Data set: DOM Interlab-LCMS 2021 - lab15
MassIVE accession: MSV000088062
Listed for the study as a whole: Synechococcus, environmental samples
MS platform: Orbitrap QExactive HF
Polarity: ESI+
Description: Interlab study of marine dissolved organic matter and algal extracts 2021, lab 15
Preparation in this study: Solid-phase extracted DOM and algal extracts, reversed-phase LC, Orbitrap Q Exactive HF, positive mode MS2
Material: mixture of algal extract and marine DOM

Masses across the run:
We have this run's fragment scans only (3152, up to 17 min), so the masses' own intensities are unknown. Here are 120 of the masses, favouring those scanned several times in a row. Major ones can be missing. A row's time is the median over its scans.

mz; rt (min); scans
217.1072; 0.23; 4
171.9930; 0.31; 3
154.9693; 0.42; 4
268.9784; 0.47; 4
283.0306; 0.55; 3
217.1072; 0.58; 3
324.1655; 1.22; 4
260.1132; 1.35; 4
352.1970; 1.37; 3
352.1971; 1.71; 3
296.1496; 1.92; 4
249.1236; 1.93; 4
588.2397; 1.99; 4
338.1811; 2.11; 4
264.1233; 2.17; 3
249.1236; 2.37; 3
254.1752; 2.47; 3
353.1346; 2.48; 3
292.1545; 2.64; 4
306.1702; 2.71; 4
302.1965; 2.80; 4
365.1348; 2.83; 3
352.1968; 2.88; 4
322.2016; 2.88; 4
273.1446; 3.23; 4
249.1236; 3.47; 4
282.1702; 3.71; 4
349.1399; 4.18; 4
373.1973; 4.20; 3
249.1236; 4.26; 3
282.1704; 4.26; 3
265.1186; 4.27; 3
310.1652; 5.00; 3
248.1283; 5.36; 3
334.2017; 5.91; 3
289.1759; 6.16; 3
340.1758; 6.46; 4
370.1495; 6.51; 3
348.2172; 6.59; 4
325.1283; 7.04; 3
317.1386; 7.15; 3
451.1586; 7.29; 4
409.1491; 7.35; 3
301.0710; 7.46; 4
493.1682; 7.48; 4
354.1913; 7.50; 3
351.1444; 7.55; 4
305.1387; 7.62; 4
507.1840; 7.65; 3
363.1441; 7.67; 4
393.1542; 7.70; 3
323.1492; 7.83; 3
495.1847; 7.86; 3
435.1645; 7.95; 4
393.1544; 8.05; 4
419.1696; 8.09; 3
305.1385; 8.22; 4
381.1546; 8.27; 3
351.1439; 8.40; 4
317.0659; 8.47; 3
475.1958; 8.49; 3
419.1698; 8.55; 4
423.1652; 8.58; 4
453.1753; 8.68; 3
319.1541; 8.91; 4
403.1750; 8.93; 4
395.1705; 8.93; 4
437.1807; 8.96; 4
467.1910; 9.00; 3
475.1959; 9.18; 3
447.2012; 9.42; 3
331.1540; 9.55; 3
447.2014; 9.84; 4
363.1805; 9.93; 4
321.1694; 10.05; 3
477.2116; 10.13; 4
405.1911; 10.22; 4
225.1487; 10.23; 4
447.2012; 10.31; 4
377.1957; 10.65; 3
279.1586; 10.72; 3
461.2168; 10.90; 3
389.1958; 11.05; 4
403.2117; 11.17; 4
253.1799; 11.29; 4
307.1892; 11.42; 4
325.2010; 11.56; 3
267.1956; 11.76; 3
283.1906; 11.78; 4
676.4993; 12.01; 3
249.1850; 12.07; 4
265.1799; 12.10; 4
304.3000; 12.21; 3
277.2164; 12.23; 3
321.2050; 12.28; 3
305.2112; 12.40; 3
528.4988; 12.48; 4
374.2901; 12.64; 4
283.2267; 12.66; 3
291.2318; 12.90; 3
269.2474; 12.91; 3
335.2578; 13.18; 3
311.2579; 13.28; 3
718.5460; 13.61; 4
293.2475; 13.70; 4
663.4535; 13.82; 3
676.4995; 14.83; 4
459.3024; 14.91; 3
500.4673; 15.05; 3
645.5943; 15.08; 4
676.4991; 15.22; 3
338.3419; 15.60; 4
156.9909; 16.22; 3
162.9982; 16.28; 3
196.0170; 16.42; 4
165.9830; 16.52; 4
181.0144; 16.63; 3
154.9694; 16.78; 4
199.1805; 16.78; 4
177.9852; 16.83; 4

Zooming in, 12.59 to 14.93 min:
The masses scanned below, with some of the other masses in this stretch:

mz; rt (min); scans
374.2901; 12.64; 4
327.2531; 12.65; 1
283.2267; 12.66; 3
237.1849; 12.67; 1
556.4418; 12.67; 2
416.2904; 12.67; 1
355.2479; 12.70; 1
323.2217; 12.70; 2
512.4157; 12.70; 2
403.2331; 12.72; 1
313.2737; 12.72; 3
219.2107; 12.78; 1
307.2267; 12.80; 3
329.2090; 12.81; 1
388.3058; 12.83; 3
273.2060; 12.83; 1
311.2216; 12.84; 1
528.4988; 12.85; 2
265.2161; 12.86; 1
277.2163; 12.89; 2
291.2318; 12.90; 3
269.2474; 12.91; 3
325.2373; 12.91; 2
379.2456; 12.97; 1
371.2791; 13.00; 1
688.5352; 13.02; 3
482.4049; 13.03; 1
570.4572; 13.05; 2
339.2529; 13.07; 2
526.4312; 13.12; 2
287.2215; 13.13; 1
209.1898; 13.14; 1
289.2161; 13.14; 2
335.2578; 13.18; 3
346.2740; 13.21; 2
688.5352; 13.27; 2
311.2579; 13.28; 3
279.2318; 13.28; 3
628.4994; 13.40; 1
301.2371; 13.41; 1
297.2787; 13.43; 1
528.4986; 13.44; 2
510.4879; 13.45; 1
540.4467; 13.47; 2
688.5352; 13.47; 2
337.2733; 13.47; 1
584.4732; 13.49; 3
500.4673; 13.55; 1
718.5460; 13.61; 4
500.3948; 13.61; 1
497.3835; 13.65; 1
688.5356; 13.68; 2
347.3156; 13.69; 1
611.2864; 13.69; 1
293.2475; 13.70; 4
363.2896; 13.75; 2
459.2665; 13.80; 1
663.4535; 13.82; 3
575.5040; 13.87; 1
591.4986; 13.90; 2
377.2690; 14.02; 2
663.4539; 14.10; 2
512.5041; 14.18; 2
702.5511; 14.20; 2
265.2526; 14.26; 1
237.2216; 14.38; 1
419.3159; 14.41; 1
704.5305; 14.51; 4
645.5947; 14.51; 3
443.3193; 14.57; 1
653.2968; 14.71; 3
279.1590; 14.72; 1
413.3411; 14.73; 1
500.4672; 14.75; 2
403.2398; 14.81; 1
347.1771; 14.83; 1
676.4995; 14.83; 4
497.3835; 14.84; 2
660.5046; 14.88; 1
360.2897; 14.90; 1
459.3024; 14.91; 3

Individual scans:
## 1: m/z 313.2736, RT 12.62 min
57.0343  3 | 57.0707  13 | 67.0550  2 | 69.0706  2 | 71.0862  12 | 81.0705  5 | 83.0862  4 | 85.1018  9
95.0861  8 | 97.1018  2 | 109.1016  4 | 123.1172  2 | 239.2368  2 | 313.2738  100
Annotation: Likely the lipid MG 16:0 (C19H38O4, [M+H-H2O]+). Estimated probability 0.83.
Peak formulas, by exact mass: 57.0343 C3H5O+; 57.0707 C4H9+; 67.0550 C5H7+; 69.0706 C5H9+; 71.0862 C5H11+; 81.0705 C6H9+; 83.0862 C6H11+; 85.1018 C6H13+; 95.0861 C7H11+; 97.1018 C7H13+; 109.1016 C8H13+; 123.1172 C9H15+ (loss of C10H22O3); 239.2368 C16H31O+ (loss of C3H6O2); 313.2738 C19H37O3+ (precursor)

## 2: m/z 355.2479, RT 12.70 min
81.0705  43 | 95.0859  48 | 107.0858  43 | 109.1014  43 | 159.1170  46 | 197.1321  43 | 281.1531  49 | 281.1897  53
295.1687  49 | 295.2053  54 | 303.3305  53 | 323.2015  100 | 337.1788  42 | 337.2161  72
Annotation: Ion formula probably C20H35O5+.

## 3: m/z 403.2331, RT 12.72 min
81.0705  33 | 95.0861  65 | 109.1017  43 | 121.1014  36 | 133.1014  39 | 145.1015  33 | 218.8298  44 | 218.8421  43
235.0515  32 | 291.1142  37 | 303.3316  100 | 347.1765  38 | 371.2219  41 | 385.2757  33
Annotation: Fragments with one fitting formula: 145.1015 C11H13+, 133.1014 C10H13+, 121.1014 C9H13+, 109.1017 C8H13+, 95.0861 C7H11+, 81.0705 C6H9+.

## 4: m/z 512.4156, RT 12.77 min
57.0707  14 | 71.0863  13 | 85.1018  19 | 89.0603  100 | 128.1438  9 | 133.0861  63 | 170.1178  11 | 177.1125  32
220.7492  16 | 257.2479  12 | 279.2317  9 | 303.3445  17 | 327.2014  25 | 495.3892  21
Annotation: Tentatively Dodecylheptaglycol, CCCCCCCCCCCCOCCOCCOCCOCCOCCOCCOCCO or a related isomer (C26H54O8, [M+NH4]+). Estimated probability 0.64.
Peak formulas, by exact mass: 57.0707 C4H9+; 71.0863 C5H11+; 85.1018 C6H13+; 89.0603 C4H9O2+; 133.0861 C6H13O3+; 170.1178 C9H16NO2+; 177.1125 C8H17O4+; 257.2479 C16H33O2+; 279.2317 C18H31O2+; 327.2014 C14H31O8+ (loss of C12H27N); 495.3892 C26H55O8+ (loss of NH3)

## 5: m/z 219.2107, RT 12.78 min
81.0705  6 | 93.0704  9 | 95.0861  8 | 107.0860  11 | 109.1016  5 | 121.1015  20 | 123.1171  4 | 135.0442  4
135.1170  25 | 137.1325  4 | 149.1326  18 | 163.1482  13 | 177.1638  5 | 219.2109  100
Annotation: The ion is C16H27+. Estimated probability 1.00.
Peak formulas, by exact mass: 81.0705 C6H9+ (loss of C10H18); 93.0704 C7H9+ (loss of C9H18); 95.0861 C7H11+ (loss of C9H16); 107.0860 C8H11+ (loss of C8H16); 109.1016 C8H13+ (loss of C8H14); 121.1015 C9H13+ (loss of C7H14); 123.1171 C9H15+ (loss of C7H12); 135.1170 C10H15+ (loss of C6H12); 137.1325 C10H17+ (loss of C6H10); 149.1326 C11H17+ (loss of C5H10); 163.1482 C12H19+ (loss of C4H8); 177.1638 C13H21+ (loss of C3H6); 219.2109 C16H27+ (precursor)

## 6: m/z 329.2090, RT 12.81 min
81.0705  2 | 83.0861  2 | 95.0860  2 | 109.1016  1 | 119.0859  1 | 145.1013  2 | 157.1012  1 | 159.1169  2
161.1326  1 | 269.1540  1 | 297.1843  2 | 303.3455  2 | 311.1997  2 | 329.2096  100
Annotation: The ion is C19H30NaO3+. Another ion of the same compound would help confirm this. Estimated probability 0.94.
Peak formulas, by exact mass: 81.0705 C6H9+; 83.0861 C6H11+; 95.0860 C7H11+; 109.1016 C8H13+; 119.0859 C9H11+; 145.1013 C11H13+ (loss of C8H17NaO3); 157.1012 C12H13+; 159.1169 C12H15+ (loss of C7H15NaO3); 161.1326 C12H17+ (loss of C7H13NaO3); 297.1843 C18H26NaO2+ (loss of CH4O); 311.1997 C19H28NaO2+ (loss of H2O); 329.2096 C19H30NaO3+ (precursor)

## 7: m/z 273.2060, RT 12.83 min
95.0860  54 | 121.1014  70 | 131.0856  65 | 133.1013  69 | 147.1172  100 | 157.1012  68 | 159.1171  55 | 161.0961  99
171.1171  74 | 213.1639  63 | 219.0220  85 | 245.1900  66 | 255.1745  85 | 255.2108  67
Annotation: Ion formula probably C15H29O4+. Estimated probability 0.59.
Possible structures for C15H28O4 [M+H]+ (probability): guaiane-3,10,11,12-tetraol, CC1C(O)CC2C1CC(C(C)(O)CO)CCC2(C)O, p=10%; 2alpha-hydroxyxylaranol B, CC1CC(O)C2C1CC(C(C)(O)CO)CCC2(C)O, p=5%; eudesmantetraol, CC(O)(CO)C1CCC2(C)CCCC(C)(O)C2C1O, p=5%; something else, p=80%
Peak formulas, by exact mass: 95.0860 C7H11+ (loss of C8H18O4); 121.1014 C9H13+; 131.0856 C10H11+; 133.1013 C10H13+; 147.1172 C11H15+; 157.1012 C12H13+; 159.1171 C12H15+; 171.1171 C13H15+

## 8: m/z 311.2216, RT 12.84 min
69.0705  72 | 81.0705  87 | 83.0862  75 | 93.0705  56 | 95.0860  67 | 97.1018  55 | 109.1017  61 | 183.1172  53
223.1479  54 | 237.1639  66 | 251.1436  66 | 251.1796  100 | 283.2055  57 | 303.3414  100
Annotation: Ion formula probably C18H31O4+. A better scan would help confirm this. Estimated probability 0.89.
Peak formulas, by exact mass: 69.0705 C5H9+; 81.0705 C6H9+; 83.0862 C6H11+; 93.0705 C7H9+; 95.0860 C7H11+; 97.1018 C7H13+; 109.1017 C8H13+; 223.1479 C17H19+

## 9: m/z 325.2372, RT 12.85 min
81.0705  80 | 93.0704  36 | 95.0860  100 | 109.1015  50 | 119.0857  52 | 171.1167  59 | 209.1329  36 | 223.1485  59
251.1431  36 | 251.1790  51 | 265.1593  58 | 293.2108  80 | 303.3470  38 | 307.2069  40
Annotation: Ion formula probably C19H33O4+. Estimated probability 0.79.
Peak formulas, by exact mass: 81.0705 C6H9+; 93.0704 C7H9+; 95.0860 C7H11+; 109.1015 C8H13+; 119.0857 C9H11+; 171.1167 C13H15+; 209.1329 C16H17+; 223.1485 C17H19+

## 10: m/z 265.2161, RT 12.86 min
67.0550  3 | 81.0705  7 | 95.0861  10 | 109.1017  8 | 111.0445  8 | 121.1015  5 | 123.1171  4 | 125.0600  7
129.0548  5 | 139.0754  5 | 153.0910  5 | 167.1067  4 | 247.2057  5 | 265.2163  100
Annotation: The ion is C17H29O2+. Estimated probability 0.98.
Peak formulas, by exact mass: 67.0550 C5H7+ (loss of C12H22O2); 81.0705 C6H9+ (loss of C11H20O2); 95.0861 C7H11+ (loss of C10H18O2); 109.1017 C8H13+ (loss of C9H16O2); 111.0445 C6H7O2+ (loss of C11H22); 121.1015 C9H13+ (loss of C8H16O2); 123.1171 C9H15+ (loss of C8H14O2); 125.0600 C7H9O2+ (loss of C10H20); 139.0754 C8H11O2+ (loss of C9H18); 153.0910 C9H13O2+ (loss of C8H16); 167.1067 C10H15O2+ (loss of C7H14); 247.2057 C17H27O+ (loss of H2O); 265.2163 C17H29O2+ (precursor)

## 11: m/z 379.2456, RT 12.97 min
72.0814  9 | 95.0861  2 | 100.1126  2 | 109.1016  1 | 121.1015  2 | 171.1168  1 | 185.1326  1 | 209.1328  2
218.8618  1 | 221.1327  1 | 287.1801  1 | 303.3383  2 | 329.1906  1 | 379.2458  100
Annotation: Ion formula probably C20H36NaO5+. Another ion of the same compound would help confirm this.

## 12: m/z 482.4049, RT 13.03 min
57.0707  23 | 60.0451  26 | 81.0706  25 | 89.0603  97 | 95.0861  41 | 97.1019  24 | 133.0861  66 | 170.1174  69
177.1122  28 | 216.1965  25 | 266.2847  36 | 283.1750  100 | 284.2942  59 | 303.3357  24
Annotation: The ion is C25H56NO7+. Estimated probability 0.96. Likely class: Organooxygen compounds. A better scan would help confirm this.
Peak formulas, by exact mass: 57.0707 C4H9+; 81.0706 C6H9+; 95.0861 C7H11+; 97.1019 C7H13+; 170.1174 C9H16NO2+; 216.1965 C12H26NO2+; 283.1750 C12H27O7+ (loss of C13H29N)

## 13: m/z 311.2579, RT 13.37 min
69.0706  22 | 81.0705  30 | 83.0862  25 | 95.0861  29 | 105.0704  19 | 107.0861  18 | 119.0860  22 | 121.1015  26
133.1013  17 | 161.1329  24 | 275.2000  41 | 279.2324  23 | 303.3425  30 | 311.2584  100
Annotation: Ion formula probably C19H35O3+. Estimated probability 0.88.
Peak formulas, by exact mass: 69.0706 C5H9+; 81.0705 C6H9+; 83.0862 C6H11+; 95.0861 C7H11+; 105.0704 C8H9+; 107.0861 C8H11+; 119.0860 C9H11+; 121.1015 C9H13+ (loss of C10H22O3); 133.1013 C10H13+; 161.1329 C12H17+; 279.2324 C18H31O2+ (loss of CH4O); 311.2584 C19H35O3+ (precursor)

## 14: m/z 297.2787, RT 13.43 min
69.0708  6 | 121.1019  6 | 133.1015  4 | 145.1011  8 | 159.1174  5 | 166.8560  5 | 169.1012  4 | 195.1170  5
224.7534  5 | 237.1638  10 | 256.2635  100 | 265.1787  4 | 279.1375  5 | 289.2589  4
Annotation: Ion formula probably C19H37O2+. A better scan would help confirm this.

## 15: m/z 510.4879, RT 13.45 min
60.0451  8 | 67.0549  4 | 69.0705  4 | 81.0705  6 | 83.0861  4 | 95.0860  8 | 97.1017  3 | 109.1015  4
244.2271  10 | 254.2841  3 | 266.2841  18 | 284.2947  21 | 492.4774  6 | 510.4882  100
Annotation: C32H64NO3+; most likely C32H65NO4 as [M+H-H2O]+. No structure assigned. Estimated probability 0.90. Likely class: Sphingolipids.
Peak formulas, by exact mass: 60.0451 C2H6NO+; 67.0549 C5H7+; 69.0705 C5H9+; 81.0705 C6H9+; 83.0861 C6H11+; 95.0860 C7H11+; 97.1017 C7H13+; 109.1015 C8H13+; 244.2271 C14H30NO2+; 254.2841 C17H36N+; 266.2841 C18H36N+; 284.2947 C18H38NO+; 492.4774 C32H62NO2+ (loss of H2O); 510.4882 C32H64NO3+ (precursor)

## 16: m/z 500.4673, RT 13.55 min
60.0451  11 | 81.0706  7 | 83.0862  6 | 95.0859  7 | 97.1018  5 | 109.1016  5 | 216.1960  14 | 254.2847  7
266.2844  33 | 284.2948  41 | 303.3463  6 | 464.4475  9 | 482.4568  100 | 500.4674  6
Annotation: Tentatively the lipid Cer 30:0;O3 (C30H61NO4, [M+H]+). Estimated probability 0.53.
Peak formulas, by exact mass: 60.0451 C2H6NO+; 81.0706 C6H9+; 83.0862 C6H11+; 95.0859 C7H11+; 97.1018 C7H13+; 109.1016 C8H13+; 216.1960 C12H26NO2+; 254.2847 C17H36N+; 266.2844 C18H36N+; 284.2948 C18H38NO+; 464.4475 C30H58NO2+ (loss of 2 H2O); 482.4568 C30H60NO3+ (loss of H2O); 500.4674 C30H62NO4+ (precursor)

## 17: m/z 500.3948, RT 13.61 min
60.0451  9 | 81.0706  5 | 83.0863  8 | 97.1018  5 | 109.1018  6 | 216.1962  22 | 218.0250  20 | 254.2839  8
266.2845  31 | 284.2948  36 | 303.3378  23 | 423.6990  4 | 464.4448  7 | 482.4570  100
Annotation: Fragments with one fitting formula: 109.1018 C8H13+, 97.1018 C7H13+.

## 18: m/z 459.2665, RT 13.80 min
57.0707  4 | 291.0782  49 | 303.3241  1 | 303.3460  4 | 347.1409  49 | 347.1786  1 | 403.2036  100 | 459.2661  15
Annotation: Ion formula probably C27H40O4P+. Estimated probability 0.54.
Peak formulas, by exact mass: 291.0782 C15H16O4P+ (loss of C12H24); 347.1409 C19H24O4P+ (loss of C8H16); 403.2036 C23H32O4P+ (loss of C4H8); 459.2661 C27H40O4P+ (precursor)

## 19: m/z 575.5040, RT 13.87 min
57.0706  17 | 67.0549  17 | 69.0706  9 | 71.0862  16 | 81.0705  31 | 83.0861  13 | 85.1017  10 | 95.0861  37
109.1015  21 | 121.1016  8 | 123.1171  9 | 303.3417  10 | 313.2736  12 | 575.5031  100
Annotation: C37H67O4+; most likely C37H68O5 as [M+H-H2O]+. No structure assigned. Estimated probability 0.86. Likely class: Glycerolipids.
Peak formulas, by exact mass: 57.0706 C4H9+; 67.0549 C5H7+; 69.0706 C5H9+; 71.0862 C5H11+; 81.0705 C6H9+; 83.0861 C6H11+; 85.1017 C6H13+; 95.0861 C7H11+; 109.1015 C8H13+; 121.1016 C9H13+; 123.1171 C9H15+; 575.5031 C37H67O4+ (precursor)

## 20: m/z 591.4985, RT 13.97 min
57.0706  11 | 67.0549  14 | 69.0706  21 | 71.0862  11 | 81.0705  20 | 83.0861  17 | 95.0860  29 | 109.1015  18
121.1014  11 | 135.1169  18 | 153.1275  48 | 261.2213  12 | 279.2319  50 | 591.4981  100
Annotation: Ion formula probably C37H67O5+.
Peak formulas, by exact mass: 57.0706 C4H9+; 67.0549 C5H7+; 69.0706 C5H9+; 71.0862 C5H11+; 81.0705 C6H9+; 83.0861 C6H11+; 95.0860 C7H11+; 109.1015 C8H13+; 121.1014 C9H13+; 135.1169 C10H15+; 153.1275 C10H17O+; 261.2213 C18H29O+; 279.2319 C18H31O2+; 591.4981 C37H67O5+ (precursor)

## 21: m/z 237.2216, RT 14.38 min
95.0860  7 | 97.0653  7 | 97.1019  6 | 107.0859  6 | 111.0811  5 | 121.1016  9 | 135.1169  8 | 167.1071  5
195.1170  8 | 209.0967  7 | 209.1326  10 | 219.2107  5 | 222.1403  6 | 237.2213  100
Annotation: C16H29O+; most likely C16H28O as [M+H]+. No structure assigned. Estimated probability 0.78.
Peak formulas, by exact mass: 95.0860 C7H11+ (loss of C9H18O); 97.0653 C6H9O+ (loss of C10H20); 97.1019 C7H13+ (loss of C9H16O); 107.0859 C8H11+ (loss of C8H18O); 111.0811 C7H11O+ (loss of C9H18); 121.1016 C9H13+ (loss of C7H16O); 135.1169 C10H15+ (loss of C6H14O); 219.2107 C16H27+ (loss of H2O); 237.2213 C16H29O+ (precursor)

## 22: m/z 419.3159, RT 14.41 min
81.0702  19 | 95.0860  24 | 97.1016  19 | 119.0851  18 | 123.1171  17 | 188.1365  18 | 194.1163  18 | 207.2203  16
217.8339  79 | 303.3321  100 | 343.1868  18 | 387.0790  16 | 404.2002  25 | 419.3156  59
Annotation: Fragments with one fitting formula: 123.1171 C9H15+, 97.1016 C7H13+, 95.0860 C7H11+, 81.0702 C6H9+.

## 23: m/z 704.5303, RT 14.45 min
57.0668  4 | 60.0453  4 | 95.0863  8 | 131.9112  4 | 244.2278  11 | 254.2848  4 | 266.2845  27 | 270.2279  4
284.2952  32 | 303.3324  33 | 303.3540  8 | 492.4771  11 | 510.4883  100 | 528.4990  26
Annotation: Tentatively Alpha-Galactouronosylceramide II, CCCCCCCCCCCCCCCC(O)C(COC1OC(C(=O)O)C(O)C(O)C1O)NC(=O)C(O)CCCCCCCCCCCC or a related isomer (C38H73NO10, [M+H]+). Estimated probability 0.69. Likely class: Sphingolipids.
Peak formulas, by exact mass: 60.0453 C2H6NO+; 95.0863 C7H11+; 244.2278 C14H30NO2+; 254.2848 C17H36N+; 266.2845 C18H36N+; 284.2952 C18H38NO+; 510.4883 C32H64NO3+ (loss of C6H10O7); 528.4990 C32H66NO4+ (loss of C6H8O6)

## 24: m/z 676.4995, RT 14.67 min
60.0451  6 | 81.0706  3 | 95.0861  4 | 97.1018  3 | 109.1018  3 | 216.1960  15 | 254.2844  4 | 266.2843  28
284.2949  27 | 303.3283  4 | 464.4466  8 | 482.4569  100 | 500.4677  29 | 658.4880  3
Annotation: C36H70NO10+; most likely C36H69NO10 as [M+H]+. No structure assigned. Estimated probability 0.96.
Possible structures for C36H69NO10 [M+H]+ (probability): CCCCCCCCCCCCCCCC(O)C(COC1OC(C(=O)O)C(O)C(O)C1O)NC(=O)C(O)CCCCCCCCCC (in silico), p=19%; something else, p=81%
Peak formulas, by exact mass: 60.0451 C2H6NO+; 216.1960 C12H26NO2+; 266.2843 C18H36N+; 284.2949 C18H38NO+; 464.4466 C30H58NO2+; 482.4569 C30H60NO3+ (loss of C6H10O7); 500.4677 C30H62NO4+ (loss of C6H8O6)

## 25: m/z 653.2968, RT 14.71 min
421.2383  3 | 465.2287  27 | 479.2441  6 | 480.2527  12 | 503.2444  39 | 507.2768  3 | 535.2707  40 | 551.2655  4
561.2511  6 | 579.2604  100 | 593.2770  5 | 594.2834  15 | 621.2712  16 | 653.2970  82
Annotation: C37H41N4O7+; most likely C37H40N4O7 as [M+H]+. No structure assigned. Estimated probability 0.96. Likely class: Tetrapyrroles and derivatives.
Possible structures for C37H40N4O7 [M+H]+ (probability): C=Cc1c(C)c2cc3nc(c4c5nc(cc6[nH]c(cc1[nH]2)c(C)c6CC)C(C)=C5C(=O)OC4(OC)C(=O)OC)C(CCC(=O)OC)C3C, p=30%; C=Cc1c2[nH]c(c1C)C=C1N=C(C(=C(O)C(=O)OC)C3=NC(=CC4=NC(=C2)C(C)=C4CC)C(C)=C3C(=O)OC)C(CCC(=O)OC)C1C, p=24%; CCC1=C(C=O)c2cc3[nH]c(cc4nc(c5c6[nH]c(cc1n2)c(C)c6C(=O)C5(OC)C(=O)OC)C(CCC(=O)OC)C4C)c(C)c3CC (in silico), p=3%; something else, p=43%
Peak formulas, by exact mass: 551.2655 C33H35N4O4+ (loss of C4H6O3); 561.2511 C34H33N4O4+ (loss of C3H8O3); 579.2604 C34H35N4O5+ (loss of C3H6O2); 593.2770 C35H37N4O5+ (loss of C2H4O2); 621.2712 C36H37N4O6+ (loss of CH4O); 653.2970 C37H41N4O7+ (precursor)

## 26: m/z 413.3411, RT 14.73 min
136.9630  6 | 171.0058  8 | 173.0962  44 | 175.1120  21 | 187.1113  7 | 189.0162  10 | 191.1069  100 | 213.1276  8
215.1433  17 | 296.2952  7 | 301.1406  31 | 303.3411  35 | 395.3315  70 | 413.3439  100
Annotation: C28H45O2+; most likely C28H44O2 as [M+H]+. No structure assigned. Estimated probability 0.79. Likely class: Steroids and steroid derivatives.
Possible structures for C28H44O2 [M+H]+ (probability): CC(C)C(C)CCC(C)C1CCC2C3=C(CCC21C)C1(C)CCC(O)CC1=CC3=O (in silico), p=15%; something else, p=85%
Peak formulas, by exact mass: 173.0962 C12H13O+; 175.1120 C12H15O+; 187.1113 C13H15O+; 191.1069 C12H15O2+; 213.1276 C15H17O+; 215.1433 C15H19O+ (loss of C13H26O); 395.3315 C28H43O+ (loss of H2O); 413.3439 C28H45O2+ (precursor)

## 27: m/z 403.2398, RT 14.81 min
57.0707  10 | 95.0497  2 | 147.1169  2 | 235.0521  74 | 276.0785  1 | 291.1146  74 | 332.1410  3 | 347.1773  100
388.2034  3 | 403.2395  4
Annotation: C24H36O3P+; most likely C24H35O3P as [M+H]+. No structure assigned. Estimated probability 0.97. Likely class: Benzene and substituted derivatives.
Possible structures for C24H35O3P [M+H]+ (probability): CC(C)(C)c1ccc(OP(O)Oc2ccc(C(C)(C)C)cc2C(C)(C)C)cc1, p=12%; CC(C)(C)c1ccc(OP(O)Oc2ccccc2C(C)(C)C)c(C(C)(C)C)c1, p=9%; CCCCOP(Oc1ccc(C(C)(C)C)cc1)Oc1ccc(C(C)(C)C)cc1 (in silico), p=4%; something else, p=75%
Peak formulas, by exact mass: 57.0707 C4H9+; 235.0521 C12H12O3P+ (loss of C12H24); 291.1146 C16H20O3P+ (loss of C8H16); 347.1773 C20H28O3P+ (loss of C4H8); 403.2395 C24H36O3P+ (precursor)

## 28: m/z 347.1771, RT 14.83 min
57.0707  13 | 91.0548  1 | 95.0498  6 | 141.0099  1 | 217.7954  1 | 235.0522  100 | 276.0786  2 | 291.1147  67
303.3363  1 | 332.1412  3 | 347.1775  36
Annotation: C20H28O3P+; most likely C20H27O3P as [M+H]+. No structure assigned. Estimated probability 0.99. Likely class: Benzene and substituted derivatives.
Possible structures for C20H27O3P [M+H]+ (probability): CC(C)(C)c1ccc(O[PH](=O)Oc2ccc(C(C)(C)C)cc2)cc1 (in silico), p=11%; bis(4-butan-2-ylphenyl) hydrogen phosphite, CCC(C)c1ccc(OP(O)Oc2ccc(C(C)CC)cc2)cc1, p=6%; bis(3-tert-butylphenyl) hydrogen phosphite, CC(C)(C)c1cccc(OP(O)Oc2cccc(C(C)(C)C)c2)c1, p=4%; CC(C)(C)c1ccccc1O[PH](=O)Oc1ccccc1C(C)(C)C (in silico), p=3%; (4-tert-butylphenoxy)-(4-tert-butylphenyl)phosphinic acid, CC(C)(C)c1ccc(OP(=O)(O)c2ccc(C(C)(C)C)cc2)cc1, p=3%; something else, p=73%
Peak formulas, by exact mass: 57.0707 C4H9+; 235.0522 C12H12O3P+ (loss of C8H16); 291.1147 C16H20O3P+ (loss of C4H8); 347.1775 C20H28O3P+ (precursor)

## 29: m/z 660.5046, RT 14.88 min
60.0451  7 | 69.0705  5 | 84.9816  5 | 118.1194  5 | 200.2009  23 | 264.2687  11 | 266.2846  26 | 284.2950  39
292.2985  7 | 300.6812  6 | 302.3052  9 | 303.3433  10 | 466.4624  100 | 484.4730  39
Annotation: C36H70NO9+; most likely C36H69NO9 as [M+H]+. No structure assigned. Estimated probability 0.96. Likely class: Sphingolipids.
Possible structures for C36H69NO9 [M+H]+ (probability): CCCCCCCCCCCCCCCC(O)C(COC1OC(C(=O)O)C(O)C(O)C1O)NC(=O)CCCCCCCCCCC (in silico), p=20%; something else, p=80%
Peak formulas, by exact mass: 60.0451 C2H6NO+; 69.0705 C5H9+; 200.2009 C12H26NO+; 264.2687 C18H34N+; 266.2846 C18H36N+; 284.2950 C18H38NO+; 466.4624 C30H60NO2+ (loss of C6H10O7); 484.4730 C30H62NO3+ (loss of C6H8O6)

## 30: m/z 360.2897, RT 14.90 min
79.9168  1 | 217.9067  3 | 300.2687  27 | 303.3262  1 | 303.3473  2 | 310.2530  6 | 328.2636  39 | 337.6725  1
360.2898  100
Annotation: The ion is C23H38NO2+. Estimated probability 0.99.
Peak formulas, by exact mass: 300.2687 C21H34N+ (loss of C2H4O2); 310.2530 C22H32N+; 328.2636 C22H34NO+ (loss of CH4O); 360.2898 C23H38NO2+ (precursor)

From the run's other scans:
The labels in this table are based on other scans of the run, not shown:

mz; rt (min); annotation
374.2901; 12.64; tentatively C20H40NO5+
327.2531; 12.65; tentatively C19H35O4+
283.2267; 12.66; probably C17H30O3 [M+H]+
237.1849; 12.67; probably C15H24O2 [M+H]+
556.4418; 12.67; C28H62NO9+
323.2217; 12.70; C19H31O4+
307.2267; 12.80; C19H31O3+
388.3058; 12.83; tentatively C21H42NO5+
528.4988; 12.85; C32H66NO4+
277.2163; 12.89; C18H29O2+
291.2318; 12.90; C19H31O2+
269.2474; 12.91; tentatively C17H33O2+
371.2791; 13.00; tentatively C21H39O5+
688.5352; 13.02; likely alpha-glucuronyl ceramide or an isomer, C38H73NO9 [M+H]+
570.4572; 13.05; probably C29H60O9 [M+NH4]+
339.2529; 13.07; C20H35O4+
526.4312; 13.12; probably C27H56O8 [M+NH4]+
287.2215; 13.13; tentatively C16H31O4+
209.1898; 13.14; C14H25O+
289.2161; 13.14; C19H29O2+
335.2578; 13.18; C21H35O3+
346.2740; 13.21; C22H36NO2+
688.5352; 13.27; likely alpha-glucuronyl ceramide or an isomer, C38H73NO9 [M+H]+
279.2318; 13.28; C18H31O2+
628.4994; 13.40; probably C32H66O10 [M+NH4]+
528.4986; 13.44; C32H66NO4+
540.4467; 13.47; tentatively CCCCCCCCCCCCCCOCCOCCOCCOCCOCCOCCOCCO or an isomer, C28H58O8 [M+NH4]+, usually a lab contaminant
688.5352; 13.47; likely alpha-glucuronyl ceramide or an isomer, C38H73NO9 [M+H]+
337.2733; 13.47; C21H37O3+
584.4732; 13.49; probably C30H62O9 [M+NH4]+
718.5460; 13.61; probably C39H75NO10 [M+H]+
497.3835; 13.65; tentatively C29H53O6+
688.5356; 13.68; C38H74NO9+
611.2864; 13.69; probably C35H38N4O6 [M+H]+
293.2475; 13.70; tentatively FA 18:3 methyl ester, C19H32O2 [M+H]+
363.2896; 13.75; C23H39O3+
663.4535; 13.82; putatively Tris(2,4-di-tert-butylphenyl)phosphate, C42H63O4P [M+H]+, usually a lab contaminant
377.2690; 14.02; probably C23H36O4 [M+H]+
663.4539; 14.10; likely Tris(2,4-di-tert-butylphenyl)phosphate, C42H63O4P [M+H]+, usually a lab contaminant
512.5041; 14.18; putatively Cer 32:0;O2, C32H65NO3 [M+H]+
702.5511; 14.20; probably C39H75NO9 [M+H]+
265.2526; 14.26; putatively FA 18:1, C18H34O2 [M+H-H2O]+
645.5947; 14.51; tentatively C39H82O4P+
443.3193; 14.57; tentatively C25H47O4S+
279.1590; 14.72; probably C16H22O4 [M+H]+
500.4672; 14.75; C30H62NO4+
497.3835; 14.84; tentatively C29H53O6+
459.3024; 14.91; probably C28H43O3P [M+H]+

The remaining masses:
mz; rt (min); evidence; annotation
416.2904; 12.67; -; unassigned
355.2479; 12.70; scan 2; tentatively C20H35O5+
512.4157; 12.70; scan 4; tentatively Dodecylheptaglycol or an isomer, C26H54O8 [M+NH4]+, usually a lab contaminant
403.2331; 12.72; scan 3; unassigned
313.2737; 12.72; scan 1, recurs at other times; likely MG 16:0, C19H38O4 [M+H-H2O]+ (perhaps background, or a peak's tail)
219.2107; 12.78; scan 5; C16H27+
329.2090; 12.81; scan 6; probably C19H30NaO3+
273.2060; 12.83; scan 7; tentatively C15H29O4+
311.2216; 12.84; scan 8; tentatively C18H31O4+
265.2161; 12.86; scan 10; C17H29O2+
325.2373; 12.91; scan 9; tentatively C19H33O4+
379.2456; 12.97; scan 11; tentatively C20H36NaO5+
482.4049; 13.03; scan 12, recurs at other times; probably C25H56NO7+ (perhaps background, or a peak's tail)
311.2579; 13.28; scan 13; tentatively C19H35O3+
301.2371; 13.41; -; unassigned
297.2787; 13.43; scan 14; tentatively C19H37O2+
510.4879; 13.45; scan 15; probably C32H65NO4 [M+H-H2O]+
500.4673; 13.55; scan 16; tentatively Cer 30:0;O3, C30H61NO4 [M+H]+
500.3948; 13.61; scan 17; unassigned
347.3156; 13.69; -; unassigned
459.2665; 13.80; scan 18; tentatively C27H40O4P+
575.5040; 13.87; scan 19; probably C37H68O5 [M+H-H2O]+
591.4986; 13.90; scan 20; tentatively C37H67O5+
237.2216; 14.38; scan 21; probably C16H28O [M+H]+
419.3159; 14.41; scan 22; unassigned
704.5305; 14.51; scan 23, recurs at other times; tentatively Alpha-Galactouronosylceramide II or an isomer, C38H73NO10 [M+H]+ (perhaps background, or a peak's tail)
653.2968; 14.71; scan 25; probably C37H40N4O7 [M+H]+
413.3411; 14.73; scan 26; probably C28H44O2 [M+H]+
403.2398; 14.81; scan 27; probably C24H35O3P [M+H]+
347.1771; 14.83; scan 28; probably C20H27O3P [M+H]+
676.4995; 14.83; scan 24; probably C36H69NO10 [M+H]+
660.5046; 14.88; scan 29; probably C36H69NO9 [M+H]+
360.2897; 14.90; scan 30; C23H38NO2+